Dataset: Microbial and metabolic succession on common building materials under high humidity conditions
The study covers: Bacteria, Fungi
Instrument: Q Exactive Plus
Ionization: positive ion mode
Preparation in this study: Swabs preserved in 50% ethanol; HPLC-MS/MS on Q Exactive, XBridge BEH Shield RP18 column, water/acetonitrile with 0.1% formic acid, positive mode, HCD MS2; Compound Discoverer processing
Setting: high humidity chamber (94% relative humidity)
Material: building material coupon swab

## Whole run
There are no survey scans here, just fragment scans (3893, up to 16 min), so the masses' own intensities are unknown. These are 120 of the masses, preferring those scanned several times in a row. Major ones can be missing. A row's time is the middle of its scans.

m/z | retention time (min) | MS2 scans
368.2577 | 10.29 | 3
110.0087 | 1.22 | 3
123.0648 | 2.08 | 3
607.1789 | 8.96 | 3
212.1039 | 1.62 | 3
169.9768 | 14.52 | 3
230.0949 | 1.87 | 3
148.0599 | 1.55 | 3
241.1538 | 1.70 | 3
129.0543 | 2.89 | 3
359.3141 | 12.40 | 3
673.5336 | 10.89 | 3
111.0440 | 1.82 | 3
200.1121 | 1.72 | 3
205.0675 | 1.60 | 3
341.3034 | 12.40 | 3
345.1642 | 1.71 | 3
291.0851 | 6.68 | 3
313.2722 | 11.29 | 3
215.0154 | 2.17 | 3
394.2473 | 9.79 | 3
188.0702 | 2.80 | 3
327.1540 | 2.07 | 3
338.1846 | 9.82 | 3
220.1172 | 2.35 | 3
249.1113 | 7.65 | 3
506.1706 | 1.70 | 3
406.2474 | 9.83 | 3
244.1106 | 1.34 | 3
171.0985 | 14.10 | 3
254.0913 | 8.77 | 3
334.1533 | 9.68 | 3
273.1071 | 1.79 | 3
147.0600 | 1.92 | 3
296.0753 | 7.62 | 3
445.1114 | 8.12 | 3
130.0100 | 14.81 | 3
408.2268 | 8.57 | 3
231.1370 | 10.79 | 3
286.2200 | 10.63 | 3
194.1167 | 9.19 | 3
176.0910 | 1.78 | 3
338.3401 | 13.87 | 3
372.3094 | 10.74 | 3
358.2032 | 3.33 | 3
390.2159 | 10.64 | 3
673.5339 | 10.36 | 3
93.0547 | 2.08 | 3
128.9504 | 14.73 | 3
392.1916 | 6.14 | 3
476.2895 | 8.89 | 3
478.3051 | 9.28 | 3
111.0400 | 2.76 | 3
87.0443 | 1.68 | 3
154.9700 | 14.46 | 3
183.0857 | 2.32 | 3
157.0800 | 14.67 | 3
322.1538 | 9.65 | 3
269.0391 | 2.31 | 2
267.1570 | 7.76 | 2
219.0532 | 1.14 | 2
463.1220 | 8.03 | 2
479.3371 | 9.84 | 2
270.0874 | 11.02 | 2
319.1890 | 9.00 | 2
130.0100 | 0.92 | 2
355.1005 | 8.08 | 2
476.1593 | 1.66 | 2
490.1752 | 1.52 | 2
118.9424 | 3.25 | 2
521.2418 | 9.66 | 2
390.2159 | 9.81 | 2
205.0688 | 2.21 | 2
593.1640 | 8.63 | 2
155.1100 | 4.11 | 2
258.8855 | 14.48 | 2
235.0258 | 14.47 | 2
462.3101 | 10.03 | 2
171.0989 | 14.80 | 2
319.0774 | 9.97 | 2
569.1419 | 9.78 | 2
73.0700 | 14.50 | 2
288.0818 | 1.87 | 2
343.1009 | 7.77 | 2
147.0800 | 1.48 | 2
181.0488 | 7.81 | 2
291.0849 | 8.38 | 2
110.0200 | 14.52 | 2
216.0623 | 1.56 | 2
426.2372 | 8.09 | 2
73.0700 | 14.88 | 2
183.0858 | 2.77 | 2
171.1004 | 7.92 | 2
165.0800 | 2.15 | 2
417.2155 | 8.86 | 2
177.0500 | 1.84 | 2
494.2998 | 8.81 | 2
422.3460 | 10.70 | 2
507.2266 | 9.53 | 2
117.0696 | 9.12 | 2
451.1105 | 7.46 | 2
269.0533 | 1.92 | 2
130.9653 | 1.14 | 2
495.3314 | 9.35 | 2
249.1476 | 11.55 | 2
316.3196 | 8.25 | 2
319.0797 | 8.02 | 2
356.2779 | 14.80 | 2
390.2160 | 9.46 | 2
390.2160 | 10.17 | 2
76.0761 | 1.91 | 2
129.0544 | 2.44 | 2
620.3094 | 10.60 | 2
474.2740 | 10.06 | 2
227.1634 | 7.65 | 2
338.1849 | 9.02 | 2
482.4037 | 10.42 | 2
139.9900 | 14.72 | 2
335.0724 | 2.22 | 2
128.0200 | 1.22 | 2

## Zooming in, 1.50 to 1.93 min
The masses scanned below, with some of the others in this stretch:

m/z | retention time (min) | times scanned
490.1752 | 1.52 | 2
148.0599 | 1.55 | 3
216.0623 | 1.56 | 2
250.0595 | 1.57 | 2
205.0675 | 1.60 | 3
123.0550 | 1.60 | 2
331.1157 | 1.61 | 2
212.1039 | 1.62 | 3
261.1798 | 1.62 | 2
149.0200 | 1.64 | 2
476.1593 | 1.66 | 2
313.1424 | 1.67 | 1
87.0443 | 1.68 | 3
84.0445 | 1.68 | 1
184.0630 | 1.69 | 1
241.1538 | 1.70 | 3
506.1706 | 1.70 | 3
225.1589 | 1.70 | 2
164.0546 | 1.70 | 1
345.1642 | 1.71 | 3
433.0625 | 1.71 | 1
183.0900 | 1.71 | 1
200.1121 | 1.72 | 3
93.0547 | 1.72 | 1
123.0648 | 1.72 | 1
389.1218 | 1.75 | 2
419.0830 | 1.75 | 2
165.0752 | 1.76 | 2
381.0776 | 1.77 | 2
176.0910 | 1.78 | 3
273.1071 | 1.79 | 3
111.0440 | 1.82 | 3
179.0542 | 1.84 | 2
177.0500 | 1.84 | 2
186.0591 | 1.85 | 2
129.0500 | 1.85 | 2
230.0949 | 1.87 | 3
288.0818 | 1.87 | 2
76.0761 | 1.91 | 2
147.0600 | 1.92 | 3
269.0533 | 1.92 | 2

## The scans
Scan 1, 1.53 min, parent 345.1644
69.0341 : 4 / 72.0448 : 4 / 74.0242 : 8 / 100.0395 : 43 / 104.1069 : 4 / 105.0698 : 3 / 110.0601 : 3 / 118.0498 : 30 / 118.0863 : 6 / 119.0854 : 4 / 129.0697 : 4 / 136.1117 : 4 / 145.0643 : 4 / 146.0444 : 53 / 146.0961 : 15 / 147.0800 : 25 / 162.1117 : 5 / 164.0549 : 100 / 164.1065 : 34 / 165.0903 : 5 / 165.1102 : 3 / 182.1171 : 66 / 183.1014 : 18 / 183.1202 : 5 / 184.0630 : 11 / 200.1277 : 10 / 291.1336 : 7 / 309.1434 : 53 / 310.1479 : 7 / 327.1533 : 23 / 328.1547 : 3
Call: C15H25N2O7+; most likely C15H24N2O7 as [M+H]+. No structure assigned. Likely class: Carboxylic acids and derivatives.
Fragment ions: 69.0341: C4H5O+ | 72.0448: C3H6NO+ | 74.0242: C2H4NO2+ | 100.0395: C4H6NO2+ | 104.1069: C5H14NO+ | 118.0498: C4H8NO3+ | 118.0863: C5H12NO2+ | 119.0854: C9H11+ | 145.0643: C10H9O+ | 146.0444: C5H8NO4+ | 146.0961: C10H12N+ | 147.0800: C10H11O+ | 162.1117: C7H16NO3+ | 164.0549: C5H10NO5+ | 164.1065: C10H14NO+ | 165.0903: C10H13O2+ | 182.1171: C10H16NO2+ | 183.1014: C10H15O3+ | 184.0630: C11H8N2O+• | 200.1277: C10H18NO3+ | 291.1336: C15H19N2O4+ loss of 3 H2O | 309.1434: C15H21N2O5+ loss of 2 H2O | 327.1533: C15H23N2O6+ loss of H2O

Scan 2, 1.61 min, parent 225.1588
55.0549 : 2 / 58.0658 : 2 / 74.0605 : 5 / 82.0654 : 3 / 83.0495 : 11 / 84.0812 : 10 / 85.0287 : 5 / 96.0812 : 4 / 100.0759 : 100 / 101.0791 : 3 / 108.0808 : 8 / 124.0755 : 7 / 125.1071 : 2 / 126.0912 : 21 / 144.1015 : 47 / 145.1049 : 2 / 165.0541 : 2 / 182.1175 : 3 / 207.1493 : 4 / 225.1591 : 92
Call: Ion formula C12H21N2O2+; adduct and structure open.
Fragment ions: 74.0605: C3H8NO+ | 83.0495: C5H7O+ | 84.0812: C5H10N+ | 85.0287: C4H5O2+ | 96.0812: C6H10N+ | 100.0759: C5H10NO+ | 108.0808: C7H10N+ | 124.0755: C7H10NO+ | 126.0912: C7H12NO+ loss of C5H9NO | 144.1015: C7H14NO2+ loss of C5H7N | 225.1591: precursor

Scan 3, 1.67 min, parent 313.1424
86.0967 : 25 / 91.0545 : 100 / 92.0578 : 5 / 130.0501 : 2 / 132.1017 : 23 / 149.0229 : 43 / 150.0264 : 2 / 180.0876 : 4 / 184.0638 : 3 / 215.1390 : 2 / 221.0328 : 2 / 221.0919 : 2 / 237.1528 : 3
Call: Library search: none. No formula scored well. Low-mass fragments fit 132.1017 C6H14NO2+, 91.0545 C7H7+, 86.0967 C5H12N+.

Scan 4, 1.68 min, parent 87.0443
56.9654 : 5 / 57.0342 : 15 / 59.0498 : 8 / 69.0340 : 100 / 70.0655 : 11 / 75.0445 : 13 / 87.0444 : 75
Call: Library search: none. No formula scored well. Precursor loses H2O to 69.0340, CH2O to 57.0342. Low-mass fragments fit 69.0340 C4H5O+, 59.0498 C3H7O+, 57.0342 C3H5O+.

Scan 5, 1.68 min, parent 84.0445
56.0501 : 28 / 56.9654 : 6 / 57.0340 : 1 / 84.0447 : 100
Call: Best ion formula, uncertain: C4H6NO+. Possibly formed in the source.
Fragment ions: 56.0501: C3H6N+ loss of CO | 57.0340: C3H5O+ loss of HCN | 84.0447: precursor

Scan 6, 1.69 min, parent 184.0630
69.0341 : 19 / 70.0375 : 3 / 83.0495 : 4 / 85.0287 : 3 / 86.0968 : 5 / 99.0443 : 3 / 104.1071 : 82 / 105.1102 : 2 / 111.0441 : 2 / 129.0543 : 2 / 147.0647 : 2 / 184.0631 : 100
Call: Best ion formula, uncertain: C5H14NO4S+.
Fragment ions: 69.0341: C4H5O+ | 83.0495: C5H7O+ | 86.0968: C5H12N+ loss of H2O4S | 104.1071: C5H14NO+ loss of SO3 | 184.0631: precursor

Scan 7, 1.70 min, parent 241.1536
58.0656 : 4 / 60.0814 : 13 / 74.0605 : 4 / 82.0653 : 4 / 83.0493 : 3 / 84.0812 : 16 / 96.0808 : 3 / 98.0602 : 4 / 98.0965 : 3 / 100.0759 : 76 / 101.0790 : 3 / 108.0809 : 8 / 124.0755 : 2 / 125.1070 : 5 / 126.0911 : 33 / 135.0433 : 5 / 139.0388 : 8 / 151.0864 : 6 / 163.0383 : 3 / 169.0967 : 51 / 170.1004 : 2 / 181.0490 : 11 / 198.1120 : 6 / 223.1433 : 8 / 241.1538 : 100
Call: Ion formula C12H21N2O3+; adduct and structure open.
Fragment ions: 58.0656: C3H8N+ | 60.0814: C3H10N+ | 74.0605: C3H8NO+ | 82.0653: C5H8N+ | 83.0493: C5H7O+ | 84.0812: C5H10N+ | 98.0602: C5H8NO+ | 100.0759: C5H10NO+ | 108.0809: C7H10N+ | 125.1070: C7H13N2+ | 126.0911: C7H12NO+ | 139.0388: C7H7O3+ | 151.0864: C8H11N2O+ loss of C4H10O2 | 169.0967: C8H13N2O2+ loss of C4H8O | 198.1120: C10H16NO3+ loss of C2H5N | 223.1433: C12H19N2O2+ loss of H2O | 241.1538: precursor

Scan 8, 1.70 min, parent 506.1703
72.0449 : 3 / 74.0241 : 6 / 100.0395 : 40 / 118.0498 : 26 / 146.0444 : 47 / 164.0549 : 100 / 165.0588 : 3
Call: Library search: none. No formula scored well. Low-mass fragments fit 118.0498 C4H8NO3+, 100.0395 C4H6NO2+, 74.0241 C2H4NO2+.

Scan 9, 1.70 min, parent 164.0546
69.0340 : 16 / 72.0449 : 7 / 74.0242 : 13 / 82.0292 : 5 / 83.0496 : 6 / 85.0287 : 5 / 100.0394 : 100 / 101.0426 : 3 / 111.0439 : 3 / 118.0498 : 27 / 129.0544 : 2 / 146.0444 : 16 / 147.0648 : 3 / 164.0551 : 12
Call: Ion formula C5H10NO5+; adduct and structure open. Likely class: Carboxylic acids and derivatives.
Fragment ions: 69.0340: C4H5O+ loss of CH5NO4 | 72.0449: C3H6NO+ loss of C2H4O4 | 74.0242: C2H4NO2+ loss of C3H6O3 | 82.0292: C4H4NO+ | 85.0287: C4H5O2+ loss of CH5NO3 | 100.0394: C4H6NO2+ loss of CH2O2 + H2O | 118.0498: C4H8NO3+ loss of CH2O2 | 146.0444: C5H8NO4+ loss of H2O | 164.0551: precursor

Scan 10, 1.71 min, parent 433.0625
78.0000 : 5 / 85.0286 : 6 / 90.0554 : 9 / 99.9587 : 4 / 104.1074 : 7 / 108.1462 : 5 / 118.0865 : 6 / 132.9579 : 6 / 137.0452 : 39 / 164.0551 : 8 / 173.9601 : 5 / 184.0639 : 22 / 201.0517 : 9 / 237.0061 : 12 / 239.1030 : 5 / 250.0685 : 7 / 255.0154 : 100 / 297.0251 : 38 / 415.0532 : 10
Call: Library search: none. Tentative formulas, best first: C18H17N4O5S2+ 0.34. Low-mass fragments fit 118.0865 C5H12NO2+, 104.1074 C5H14NO+, 90.0554 C3H8NO2+, 85.0286 C4H5O2+.

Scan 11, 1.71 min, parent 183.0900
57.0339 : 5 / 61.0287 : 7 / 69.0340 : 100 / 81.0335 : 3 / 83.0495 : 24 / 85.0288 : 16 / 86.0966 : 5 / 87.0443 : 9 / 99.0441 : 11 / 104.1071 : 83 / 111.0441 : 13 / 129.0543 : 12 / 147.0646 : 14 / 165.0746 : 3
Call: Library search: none. No formula scored well. Low-mass fragments fit 111.0441 C6H7O2+, 104.1071 C5H14NO+, 86.0966 C5H12N+, 61.0287 C2H5O2+.

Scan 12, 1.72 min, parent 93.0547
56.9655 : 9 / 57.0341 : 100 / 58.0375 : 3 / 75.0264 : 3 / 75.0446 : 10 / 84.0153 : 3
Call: [M+H]+ of C3H8O3; best candidate, uncertain: Glycerol, OCC(O)CO. Likely class: Organooxygen compounds. A better scan would help confirm this.
Fragment ions: 57.0341: C3H5O+ loss of 2 H2O | 75.0446: C3H7O2+ loss of H2O
Possible structures for C3H8O3 [M+H]+ (probability): 54% Glycerol, OCC(O)CO | 7% propane-1,1,2-triol, CC(O)C(O)O | 3% propane-1,2,2-triol, CC(O)(O)CO | 36% something else

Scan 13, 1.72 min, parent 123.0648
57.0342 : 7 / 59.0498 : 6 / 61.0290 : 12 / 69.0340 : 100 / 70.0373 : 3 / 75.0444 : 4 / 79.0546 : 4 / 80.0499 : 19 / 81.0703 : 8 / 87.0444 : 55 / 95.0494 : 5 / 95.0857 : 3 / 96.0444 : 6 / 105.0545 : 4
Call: C4H10O4, seen as [M+H]+. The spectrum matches Erythritol, OCC(O)C(O)CO (MSI level 2).
Fragment ions: 57.0342: C3H5O+ | 59.0498: C3H7O+ loss of CH2O2 + H2O | 61.0290: C2H5O2+ loss of C2H6O2 | 69.0340: C4H5O+ loss of 3 H2O | 87.0444: C4H7O2+ loss of 2 H2O | 105.0545: C4H9O3+ loss of H2O

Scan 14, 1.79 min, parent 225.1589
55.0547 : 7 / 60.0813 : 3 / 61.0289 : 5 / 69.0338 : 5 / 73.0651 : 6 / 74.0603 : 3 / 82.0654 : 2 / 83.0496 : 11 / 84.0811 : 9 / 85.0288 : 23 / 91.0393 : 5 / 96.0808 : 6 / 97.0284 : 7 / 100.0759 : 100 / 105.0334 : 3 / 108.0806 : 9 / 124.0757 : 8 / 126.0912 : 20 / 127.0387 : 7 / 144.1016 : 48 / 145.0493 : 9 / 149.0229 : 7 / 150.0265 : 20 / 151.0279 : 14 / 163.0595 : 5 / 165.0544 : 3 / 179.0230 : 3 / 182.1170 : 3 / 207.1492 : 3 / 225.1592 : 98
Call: C12H21N2O2+; most likely C12H20N2O2 as [M+H]+. No structure assigned.
Fragment ions: 55.0547: C4H7+ | 61.0289: C2H5O2+ | 69.0338: C4H5O+ | 73.0651: C4H9O+ | 83.0496: C5H7O+ | 84.0811: C5H10N+ | 85.0288: C4H5O2+ | 96.0808: C6H10N+ | 97.0284: C5H5O2+ | 100.0759: C5H10NO+ | 108.0806: C7H10N+ | 124.0757: C7H10NO+ | 126.0912: C7H12NO+ loss of C5H9NO | 144.1016: C7H14NO2+ loss of C5H7N | 225.1592: precursor

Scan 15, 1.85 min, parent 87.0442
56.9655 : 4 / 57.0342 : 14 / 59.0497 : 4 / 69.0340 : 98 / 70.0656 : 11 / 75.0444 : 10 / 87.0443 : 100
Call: Comes out with scan 13, and the two masses fit one molecule, C4H10O4, as [M+H]+ there and [M+H-2H2O]+ here. Without that clue: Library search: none. No formula scored well. Precursor loses H2O to 69.0340, CH2O to 57.0342. Low-mass fragments fit 69.0340 C4H5O+, 57.0342 C3H5O+.

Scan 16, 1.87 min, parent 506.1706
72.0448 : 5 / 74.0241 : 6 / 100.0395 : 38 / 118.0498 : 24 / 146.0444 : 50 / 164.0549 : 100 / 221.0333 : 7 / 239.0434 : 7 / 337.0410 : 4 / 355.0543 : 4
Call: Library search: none. No formula scored well. Low-mass fragments fit 118.0498 C4H8NO3+, 100.0395 C4H6NO2+, 74.0241 C2H4NO2+.

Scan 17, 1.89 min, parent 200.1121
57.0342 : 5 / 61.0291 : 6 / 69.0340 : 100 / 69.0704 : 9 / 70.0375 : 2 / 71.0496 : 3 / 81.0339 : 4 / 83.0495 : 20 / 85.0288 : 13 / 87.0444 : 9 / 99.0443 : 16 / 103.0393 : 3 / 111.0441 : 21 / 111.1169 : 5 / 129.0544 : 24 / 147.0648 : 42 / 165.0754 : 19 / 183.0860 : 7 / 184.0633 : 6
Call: Level 3: C6H14O6 | [M+NH4]+ | Mannitol or isomer | OCC(O)C(O)C(O)C(O)CO.
Fragment ions: 57.0342: C3H5O+ | 61.0291: C2H5O2+ | 69.0340: C4H5O+ | 71.0496: C4H7O+ | 81.0339: C5H5O+ | 83.0495: C5H7O+ | 85.0288: C4H5O2+ | 87.0444: C4H7O2+ | 99.0443: C5H7O2+ | 103.0393: C4H7O3+ | 111.0441: C6H7O2+ | 129.0544: C6H9O3+ | 147.0648: C6H11O4+ loss of 2 H2O + NH3 | 165.0754: C6H13O5+ loss of H2O + NH3 | 183.0860: C6H15O6+ loss of NH3

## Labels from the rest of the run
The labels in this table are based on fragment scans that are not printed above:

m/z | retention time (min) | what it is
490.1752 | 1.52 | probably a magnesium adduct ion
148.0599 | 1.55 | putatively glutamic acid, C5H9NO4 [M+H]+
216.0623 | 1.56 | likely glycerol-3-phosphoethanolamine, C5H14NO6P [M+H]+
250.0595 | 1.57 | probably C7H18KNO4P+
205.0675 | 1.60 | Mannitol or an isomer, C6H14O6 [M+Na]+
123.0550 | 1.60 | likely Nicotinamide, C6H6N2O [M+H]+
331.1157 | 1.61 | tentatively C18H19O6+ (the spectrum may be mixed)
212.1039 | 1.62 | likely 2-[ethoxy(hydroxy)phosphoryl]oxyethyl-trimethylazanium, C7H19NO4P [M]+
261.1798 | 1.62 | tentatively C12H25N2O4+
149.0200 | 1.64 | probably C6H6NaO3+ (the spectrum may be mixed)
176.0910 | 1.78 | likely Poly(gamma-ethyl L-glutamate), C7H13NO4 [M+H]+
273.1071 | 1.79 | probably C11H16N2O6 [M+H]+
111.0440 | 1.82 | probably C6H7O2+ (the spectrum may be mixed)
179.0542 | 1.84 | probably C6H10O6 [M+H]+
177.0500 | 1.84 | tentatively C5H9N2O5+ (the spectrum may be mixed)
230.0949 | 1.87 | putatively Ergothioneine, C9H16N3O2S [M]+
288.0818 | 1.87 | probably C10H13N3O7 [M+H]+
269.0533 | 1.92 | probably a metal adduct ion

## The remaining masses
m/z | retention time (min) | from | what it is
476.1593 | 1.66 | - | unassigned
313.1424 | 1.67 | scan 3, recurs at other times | unassigned (perhaps background, or a peak's tail)
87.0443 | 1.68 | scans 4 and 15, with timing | probably [M+H-2H2O]+ of the molecule that gives 123.0648 (putatively Erythritol)
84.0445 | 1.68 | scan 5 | tentatively C4H6NO+
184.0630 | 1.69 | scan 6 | tentatively C5H14NO4S+
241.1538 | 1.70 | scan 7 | C12H21N2O3+
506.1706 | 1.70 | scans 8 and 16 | unassigned
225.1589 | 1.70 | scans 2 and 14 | probably C12H20N2O2 [M+H]+
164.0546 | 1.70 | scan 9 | C5H10NO5+
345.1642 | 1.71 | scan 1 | probably C15H24N2O7 [M+H]+
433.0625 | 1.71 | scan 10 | unassigned
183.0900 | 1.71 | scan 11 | unassigned
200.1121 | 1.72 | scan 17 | tentatively Mannitol or an isomer, C6H14O6 [M+NH4]+
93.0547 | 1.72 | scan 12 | tentatively Glycerol, C3H8O3 [M+H]+
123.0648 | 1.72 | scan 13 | putatively Erythritol, C4H10O4 [M+H]+
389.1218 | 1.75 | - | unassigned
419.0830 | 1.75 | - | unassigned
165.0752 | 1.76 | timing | probably [M+H-H2O]+ of the molecule that gives 200.1121 (tentatively Mannitol or an isomer)
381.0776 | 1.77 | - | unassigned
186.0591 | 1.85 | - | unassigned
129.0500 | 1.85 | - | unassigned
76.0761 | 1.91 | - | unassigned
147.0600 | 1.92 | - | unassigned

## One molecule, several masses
- At 1.72 min, 2 masses probably come from one molecule, tentatively Mannitol or an isomer (C6H14O6): 200.1121 [M+NH4]+ and 165.0752 [M+H-H2O]+.
- At 1.72 min, 2 masses probably come from one molecule, putatively Erythritol (C4H10O4): 123.0648 [M+H]+ and 87.0443 [M+H-2H2O]+.